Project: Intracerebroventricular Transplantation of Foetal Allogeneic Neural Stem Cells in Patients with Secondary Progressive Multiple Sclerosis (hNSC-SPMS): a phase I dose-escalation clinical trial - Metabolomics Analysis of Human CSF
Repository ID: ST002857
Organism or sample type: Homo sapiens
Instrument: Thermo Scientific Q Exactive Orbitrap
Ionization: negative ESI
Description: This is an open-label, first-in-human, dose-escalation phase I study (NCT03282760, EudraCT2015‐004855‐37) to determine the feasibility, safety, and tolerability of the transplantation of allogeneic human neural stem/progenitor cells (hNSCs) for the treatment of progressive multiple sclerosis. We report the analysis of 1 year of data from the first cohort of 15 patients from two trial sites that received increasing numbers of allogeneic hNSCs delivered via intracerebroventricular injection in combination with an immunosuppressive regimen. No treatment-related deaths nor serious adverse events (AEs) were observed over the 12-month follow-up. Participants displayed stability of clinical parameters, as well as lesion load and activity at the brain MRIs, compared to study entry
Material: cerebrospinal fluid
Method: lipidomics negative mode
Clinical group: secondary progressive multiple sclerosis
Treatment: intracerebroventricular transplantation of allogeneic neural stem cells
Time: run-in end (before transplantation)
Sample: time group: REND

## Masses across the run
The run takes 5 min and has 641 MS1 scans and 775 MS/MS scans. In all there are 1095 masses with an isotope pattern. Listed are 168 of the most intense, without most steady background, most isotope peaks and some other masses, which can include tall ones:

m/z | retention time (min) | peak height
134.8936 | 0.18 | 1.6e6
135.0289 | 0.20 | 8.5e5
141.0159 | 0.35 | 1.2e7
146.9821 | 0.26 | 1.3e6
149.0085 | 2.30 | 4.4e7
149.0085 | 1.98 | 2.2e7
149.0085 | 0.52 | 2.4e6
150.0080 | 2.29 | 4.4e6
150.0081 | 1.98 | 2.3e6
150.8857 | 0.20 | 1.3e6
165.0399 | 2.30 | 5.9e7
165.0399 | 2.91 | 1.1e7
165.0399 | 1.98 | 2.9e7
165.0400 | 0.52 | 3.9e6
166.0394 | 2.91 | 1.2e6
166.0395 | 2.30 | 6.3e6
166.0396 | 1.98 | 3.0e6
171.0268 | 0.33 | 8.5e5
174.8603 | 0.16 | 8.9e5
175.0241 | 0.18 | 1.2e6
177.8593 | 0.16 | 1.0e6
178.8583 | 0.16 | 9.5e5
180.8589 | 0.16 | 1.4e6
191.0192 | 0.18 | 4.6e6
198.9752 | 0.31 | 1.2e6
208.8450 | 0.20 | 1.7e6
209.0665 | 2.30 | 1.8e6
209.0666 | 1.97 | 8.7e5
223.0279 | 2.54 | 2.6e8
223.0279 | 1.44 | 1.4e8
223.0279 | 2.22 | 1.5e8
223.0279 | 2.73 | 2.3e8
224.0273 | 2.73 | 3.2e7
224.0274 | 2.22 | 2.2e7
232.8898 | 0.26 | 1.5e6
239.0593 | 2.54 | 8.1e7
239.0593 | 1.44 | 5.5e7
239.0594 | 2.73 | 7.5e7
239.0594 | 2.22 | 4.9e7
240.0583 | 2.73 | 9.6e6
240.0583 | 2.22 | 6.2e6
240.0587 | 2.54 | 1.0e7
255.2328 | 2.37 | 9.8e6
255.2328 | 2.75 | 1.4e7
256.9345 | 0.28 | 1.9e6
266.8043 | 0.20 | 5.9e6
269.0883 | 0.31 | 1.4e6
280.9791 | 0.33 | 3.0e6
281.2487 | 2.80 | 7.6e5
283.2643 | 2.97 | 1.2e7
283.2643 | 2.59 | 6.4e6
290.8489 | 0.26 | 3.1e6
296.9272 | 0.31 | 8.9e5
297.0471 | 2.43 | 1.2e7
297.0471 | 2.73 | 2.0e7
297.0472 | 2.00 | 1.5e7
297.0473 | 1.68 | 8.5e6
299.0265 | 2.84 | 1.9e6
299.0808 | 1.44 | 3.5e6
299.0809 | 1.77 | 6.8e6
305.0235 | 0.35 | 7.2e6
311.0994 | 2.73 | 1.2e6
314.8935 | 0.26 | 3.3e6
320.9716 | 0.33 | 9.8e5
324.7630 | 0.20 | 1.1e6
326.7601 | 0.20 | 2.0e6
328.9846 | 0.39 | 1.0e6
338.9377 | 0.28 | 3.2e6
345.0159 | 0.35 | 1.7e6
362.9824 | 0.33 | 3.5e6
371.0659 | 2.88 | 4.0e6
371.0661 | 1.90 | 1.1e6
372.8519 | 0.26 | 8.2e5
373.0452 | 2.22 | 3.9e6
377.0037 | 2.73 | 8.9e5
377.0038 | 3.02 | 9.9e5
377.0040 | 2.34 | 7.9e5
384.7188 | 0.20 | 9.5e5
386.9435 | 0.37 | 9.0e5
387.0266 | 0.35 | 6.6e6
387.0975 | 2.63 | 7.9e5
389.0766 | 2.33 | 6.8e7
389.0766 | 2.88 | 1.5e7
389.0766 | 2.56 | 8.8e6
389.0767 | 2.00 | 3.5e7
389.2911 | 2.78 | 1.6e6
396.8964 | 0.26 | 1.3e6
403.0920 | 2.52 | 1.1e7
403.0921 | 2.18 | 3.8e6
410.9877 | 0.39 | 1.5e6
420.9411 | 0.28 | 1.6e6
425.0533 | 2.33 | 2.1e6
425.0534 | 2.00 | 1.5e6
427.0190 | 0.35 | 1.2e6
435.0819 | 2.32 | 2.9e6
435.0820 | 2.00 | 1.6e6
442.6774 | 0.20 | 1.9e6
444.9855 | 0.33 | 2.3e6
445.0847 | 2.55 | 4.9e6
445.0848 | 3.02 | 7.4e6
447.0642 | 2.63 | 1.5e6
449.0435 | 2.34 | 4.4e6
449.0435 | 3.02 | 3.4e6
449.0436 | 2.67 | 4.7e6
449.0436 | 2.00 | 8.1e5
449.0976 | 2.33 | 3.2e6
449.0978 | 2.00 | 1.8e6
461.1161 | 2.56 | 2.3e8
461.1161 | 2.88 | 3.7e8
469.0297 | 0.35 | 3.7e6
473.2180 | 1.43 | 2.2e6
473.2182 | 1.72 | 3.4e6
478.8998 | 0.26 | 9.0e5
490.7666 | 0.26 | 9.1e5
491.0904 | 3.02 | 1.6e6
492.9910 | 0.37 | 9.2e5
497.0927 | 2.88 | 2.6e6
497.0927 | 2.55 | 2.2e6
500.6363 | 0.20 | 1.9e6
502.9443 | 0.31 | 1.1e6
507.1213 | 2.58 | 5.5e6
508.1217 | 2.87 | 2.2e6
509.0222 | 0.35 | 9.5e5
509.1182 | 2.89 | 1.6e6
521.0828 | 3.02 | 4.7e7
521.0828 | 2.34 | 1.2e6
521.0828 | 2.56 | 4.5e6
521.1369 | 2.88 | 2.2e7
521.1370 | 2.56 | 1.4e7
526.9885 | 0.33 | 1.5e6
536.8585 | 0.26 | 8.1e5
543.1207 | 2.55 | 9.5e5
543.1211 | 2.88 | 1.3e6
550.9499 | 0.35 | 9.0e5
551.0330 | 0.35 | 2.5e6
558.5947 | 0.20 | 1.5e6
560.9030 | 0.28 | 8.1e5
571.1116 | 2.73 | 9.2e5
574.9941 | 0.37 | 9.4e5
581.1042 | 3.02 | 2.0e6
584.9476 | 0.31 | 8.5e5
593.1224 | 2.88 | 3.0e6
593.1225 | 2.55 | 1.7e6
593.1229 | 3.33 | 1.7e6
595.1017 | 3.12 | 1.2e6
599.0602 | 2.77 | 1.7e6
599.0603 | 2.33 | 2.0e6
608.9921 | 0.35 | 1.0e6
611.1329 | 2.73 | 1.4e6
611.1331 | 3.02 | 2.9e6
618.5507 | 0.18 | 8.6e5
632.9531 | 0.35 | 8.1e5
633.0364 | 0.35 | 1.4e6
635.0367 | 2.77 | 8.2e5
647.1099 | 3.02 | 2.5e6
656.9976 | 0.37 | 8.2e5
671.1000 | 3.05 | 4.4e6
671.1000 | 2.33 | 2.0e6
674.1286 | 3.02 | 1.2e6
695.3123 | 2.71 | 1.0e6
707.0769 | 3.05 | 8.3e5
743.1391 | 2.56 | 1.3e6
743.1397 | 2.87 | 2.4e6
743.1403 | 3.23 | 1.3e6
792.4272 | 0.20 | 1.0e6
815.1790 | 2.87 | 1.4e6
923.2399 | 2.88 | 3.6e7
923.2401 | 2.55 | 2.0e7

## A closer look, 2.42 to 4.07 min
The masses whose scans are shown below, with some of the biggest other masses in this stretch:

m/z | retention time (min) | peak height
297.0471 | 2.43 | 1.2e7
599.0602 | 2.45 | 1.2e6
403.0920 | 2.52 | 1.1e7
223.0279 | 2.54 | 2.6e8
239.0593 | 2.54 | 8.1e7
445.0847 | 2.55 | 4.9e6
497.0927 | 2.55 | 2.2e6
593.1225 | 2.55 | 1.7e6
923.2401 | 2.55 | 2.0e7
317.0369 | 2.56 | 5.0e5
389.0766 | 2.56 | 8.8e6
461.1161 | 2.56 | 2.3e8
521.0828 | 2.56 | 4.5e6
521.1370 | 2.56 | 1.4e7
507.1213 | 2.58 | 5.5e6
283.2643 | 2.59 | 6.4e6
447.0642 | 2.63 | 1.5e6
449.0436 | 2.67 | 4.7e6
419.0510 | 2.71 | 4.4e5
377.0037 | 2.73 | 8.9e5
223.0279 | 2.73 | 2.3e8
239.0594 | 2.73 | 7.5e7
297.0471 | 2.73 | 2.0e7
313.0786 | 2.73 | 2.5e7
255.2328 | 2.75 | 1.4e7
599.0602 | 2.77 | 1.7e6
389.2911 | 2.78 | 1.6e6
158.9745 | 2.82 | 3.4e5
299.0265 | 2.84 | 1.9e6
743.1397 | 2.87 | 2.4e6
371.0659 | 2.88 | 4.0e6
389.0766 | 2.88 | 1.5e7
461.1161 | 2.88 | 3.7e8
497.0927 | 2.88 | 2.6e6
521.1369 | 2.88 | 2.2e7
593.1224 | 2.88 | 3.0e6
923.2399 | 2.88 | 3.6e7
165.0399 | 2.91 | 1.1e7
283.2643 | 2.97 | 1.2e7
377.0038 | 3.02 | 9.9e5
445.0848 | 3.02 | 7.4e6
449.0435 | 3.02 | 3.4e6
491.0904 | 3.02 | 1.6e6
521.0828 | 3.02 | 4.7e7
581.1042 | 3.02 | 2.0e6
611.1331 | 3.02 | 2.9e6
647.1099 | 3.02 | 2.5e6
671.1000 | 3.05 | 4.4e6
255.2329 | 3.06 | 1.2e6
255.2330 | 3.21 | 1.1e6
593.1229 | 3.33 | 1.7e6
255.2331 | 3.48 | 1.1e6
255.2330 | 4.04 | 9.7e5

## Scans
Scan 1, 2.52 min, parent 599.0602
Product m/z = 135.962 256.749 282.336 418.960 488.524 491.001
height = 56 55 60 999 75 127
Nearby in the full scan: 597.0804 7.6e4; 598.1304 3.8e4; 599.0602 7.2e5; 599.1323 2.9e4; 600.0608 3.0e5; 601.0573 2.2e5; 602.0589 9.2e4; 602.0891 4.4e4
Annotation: Likely inorganic or metal-containing ion.

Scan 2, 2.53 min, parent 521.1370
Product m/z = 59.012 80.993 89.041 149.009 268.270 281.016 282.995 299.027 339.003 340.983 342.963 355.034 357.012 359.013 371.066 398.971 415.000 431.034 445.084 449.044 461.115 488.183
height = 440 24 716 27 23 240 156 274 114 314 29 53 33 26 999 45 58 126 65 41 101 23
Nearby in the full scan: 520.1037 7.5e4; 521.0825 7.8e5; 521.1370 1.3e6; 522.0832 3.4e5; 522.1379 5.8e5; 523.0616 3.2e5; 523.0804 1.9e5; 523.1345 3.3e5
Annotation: Mass differences fit C2H4O2 to 461.115. Candidate ion formulas, none certain: C28H21ClF3N4O-, score 0.18. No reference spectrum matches.

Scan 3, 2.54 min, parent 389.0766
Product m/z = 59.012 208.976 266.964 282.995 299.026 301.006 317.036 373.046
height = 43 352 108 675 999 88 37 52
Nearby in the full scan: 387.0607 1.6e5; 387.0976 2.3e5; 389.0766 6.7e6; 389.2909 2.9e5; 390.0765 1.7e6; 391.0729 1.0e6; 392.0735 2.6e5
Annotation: Candidate ion formulas, none certain: C13H17N4O8S-, score 0.08. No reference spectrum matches.

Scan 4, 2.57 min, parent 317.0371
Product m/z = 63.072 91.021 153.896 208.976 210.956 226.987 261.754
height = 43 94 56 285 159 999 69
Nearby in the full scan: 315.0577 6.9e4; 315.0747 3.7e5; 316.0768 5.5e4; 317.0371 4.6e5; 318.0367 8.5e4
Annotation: Likely inorganic or metal-containing ion.

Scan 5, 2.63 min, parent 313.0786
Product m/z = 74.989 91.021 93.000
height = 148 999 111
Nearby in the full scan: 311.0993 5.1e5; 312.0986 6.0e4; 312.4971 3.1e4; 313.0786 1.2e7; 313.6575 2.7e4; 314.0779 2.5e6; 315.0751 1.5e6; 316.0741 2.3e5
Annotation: Candidate ion formulas, none certain: C14H18ClN2O2S-, score 0.13. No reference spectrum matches.

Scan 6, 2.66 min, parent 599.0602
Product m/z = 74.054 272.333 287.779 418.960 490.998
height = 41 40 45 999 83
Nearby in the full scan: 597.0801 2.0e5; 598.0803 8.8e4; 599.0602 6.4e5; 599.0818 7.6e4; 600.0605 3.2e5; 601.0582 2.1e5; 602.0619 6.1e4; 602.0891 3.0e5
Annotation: Likely inorganic or metal-containing ion.

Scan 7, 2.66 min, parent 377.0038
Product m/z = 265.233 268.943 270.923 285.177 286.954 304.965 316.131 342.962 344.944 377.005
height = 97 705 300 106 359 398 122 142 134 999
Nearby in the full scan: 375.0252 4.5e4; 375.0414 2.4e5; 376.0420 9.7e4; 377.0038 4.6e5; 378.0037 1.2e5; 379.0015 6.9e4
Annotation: Likely inorganic or metal-containing ion.

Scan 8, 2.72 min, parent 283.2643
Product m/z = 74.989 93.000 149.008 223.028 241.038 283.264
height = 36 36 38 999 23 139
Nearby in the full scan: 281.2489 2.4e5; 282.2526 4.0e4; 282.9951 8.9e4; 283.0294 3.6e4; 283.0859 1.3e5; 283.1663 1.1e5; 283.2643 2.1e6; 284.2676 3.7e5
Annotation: Ion formula probably C18H35O2-. Some main peaks are unassigned, so the spectrum may be mixed.

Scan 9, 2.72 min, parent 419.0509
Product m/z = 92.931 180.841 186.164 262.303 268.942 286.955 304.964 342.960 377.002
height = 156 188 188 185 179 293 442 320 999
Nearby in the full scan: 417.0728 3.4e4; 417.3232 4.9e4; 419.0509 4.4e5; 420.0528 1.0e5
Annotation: Likely inorganic or metal-containing ion.

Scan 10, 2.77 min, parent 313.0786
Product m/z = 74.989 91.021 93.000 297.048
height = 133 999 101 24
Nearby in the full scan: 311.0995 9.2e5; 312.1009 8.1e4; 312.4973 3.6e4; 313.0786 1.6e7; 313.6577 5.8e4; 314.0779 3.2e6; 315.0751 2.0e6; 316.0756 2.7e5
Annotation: Candidate ion formulas, none certain: C14H18ClN2O2S-, score 0.13. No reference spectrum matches.

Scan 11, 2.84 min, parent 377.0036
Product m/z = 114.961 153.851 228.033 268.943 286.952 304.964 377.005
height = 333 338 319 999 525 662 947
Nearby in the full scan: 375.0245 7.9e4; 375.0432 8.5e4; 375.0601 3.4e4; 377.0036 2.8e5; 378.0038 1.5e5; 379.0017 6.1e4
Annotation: Likely inorganic or metal-containing ion. This scan alone may not settle the call.

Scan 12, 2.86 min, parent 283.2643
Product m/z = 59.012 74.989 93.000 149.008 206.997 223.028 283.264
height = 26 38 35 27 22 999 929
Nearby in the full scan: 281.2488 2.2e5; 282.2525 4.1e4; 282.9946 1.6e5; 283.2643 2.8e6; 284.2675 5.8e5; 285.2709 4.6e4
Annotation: Ion formula probably C18H35O2-. Some main peaks are unassigned, so the spectrum may be mixed.

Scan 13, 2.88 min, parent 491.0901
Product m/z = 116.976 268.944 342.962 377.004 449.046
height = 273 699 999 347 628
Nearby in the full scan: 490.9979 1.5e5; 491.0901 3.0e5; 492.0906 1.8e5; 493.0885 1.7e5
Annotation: Likely inorganic or metal-containing ion.

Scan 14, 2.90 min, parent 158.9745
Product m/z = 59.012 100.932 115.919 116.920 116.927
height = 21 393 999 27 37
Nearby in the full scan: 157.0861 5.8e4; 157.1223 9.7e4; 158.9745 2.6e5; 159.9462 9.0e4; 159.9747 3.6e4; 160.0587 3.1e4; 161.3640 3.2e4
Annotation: Likely inorganic or metal-containing ion.

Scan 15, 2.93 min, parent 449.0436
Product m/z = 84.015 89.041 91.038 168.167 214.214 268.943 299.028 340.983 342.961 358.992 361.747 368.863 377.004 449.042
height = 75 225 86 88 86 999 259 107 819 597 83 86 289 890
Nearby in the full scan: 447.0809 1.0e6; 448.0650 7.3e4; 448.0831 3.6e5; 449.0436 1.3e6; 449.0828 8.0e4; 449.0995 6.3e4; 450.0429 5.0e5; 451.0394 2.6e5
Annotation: Likely inorganic or metal-containing ion. This scan alone may not settle the call.

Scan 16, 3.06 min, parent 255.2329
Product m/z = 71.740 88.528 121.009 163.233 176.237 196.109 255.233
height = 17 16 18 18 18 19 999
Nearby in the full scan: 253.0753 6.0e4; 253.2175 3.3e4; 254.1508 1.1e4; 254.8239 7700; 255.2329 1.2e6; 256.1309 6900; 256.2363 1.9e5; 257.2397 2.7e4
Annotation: Ion formula probably C16H31O2-. This scan alone may not settle the call.

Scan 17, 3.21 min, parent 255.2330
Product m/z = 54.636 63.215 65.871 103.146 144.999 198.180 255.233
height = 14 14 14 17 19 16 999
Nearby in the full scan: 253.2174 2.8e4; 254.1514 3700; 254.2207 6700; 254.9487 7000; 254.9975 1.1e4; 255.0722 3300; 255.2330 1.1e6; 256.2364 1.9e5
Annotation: Ion formula probably C16H31O2-. This scan alone may not settle the call.

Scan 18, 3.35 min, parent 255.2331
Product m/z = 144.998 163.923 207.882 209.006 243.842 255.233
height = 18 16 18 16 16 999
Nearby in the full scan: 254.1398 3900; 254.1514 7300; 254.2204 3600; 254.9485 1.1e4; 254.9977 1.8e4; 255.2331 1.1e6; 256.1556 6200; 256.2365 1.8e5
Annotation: Ion formula C16H31O2-; adduct and structure open.

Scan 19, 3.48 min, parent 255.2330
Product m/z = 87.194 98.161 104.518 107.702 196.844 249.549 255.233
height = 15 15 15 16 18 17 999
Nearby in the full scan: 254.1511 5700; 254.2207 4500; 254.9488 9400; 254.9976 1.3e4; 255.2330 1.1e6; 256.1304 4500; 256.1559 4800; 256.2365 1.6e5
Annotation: Ion formula C16H31O2-; adduct and structure open. This scan alone may not settle the call.

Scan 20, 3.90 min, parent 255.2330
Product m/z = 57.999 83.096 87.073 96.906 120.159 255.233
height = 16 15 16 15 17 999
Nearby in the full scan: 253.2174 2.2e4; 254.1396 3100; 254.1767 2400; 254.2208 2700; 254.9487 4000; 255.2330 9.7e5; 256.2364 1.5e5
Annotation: Ion formula C16H31O2-; adduct and structure open.

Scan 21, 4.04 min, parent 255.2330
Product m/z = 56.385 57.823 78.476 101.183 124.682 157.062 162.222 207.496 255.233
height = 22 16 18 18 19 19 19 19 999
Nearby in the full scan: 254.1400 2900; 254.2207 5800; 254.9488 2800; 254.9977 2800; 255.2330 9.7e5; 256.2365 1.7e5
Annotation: Ion formula probably C16H31O2-. This scan alone may not settle the call.

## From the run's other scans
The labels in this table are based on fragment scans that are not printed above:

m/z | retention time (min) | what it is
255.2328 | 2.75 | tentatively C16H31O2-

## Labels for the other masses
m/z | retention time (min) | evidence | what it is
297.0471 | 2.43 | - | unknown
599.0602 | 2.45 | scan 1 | probably an inorganic or metal-containing ion
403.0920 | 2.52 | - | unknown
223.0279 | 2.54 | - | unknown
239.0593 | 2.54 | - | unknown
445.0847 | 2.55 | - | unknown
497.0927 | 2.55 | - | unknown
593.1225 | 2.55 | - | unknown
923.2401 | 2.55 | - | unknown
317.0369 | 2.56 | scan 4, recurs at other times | probably an inorganic or metal-containing ion (perhaps background, or a peak's tail)
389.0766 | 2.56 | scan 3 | unknown
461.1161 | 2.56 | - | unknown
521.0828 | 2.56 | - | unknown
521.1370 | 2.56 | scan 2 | unknown
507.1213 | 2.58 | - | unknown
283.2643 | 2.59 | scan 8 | tentatively C18H35O2- (the spectrum may be mixed)
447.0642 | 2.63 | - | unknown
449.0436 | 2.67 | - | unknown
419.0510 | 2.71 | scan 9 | probably an inorganic or metal-containing ion
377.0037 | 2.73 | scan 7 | probably an inorganic or metal-containing ion
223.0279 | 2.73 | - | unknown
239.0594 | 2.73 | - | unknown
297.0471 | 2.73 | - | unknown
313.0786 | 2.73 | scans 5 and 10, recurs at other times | unknown (perhaps background, or a peak's tail)
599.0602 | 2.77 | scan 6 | probably an inorganic or metal-containing ion
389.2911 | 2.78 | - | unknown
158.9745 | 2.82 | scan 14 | probably an inorganic or metal-containing ion
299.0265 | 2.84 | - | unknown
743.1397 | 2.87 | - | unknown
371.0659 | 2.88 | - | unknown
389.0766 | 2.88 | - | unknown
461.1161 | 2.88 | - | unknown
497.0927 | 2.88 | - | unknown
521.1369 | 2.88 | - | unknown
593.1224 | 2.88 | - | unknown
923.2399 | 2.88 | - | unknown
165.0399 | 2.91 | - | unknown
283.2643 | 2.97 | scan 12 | tentatively C18H35O2- (the spectrum may be mixed)
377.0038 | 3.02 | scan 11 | probably an inorganic or metal-containing ion
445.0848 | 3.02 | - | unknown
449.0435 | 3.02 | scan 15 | probably an inorganic or metal-containing ion
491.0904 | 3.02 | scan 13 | probably an inorganic or metal-containing ion
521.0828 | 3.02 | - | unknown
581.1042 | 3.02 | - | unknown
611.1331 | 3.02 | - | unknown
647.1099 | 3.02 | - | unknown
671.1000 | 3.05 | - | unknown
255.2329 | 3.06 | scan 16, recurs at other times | tentatively C16H31O2- (perhaps background, or a peak's tail)
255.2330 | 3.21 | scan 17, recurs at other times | tentatively C16H31O2- (perhaps background, or a peak's tail)
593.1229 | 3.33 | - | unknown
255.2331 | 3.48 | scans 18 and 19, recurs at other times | probably C16H31O2- (perhaps background, or a peak's tail)
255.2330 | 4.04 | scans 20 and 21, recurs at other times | probably C16H31O2- (perhaps background, or a peak's tail)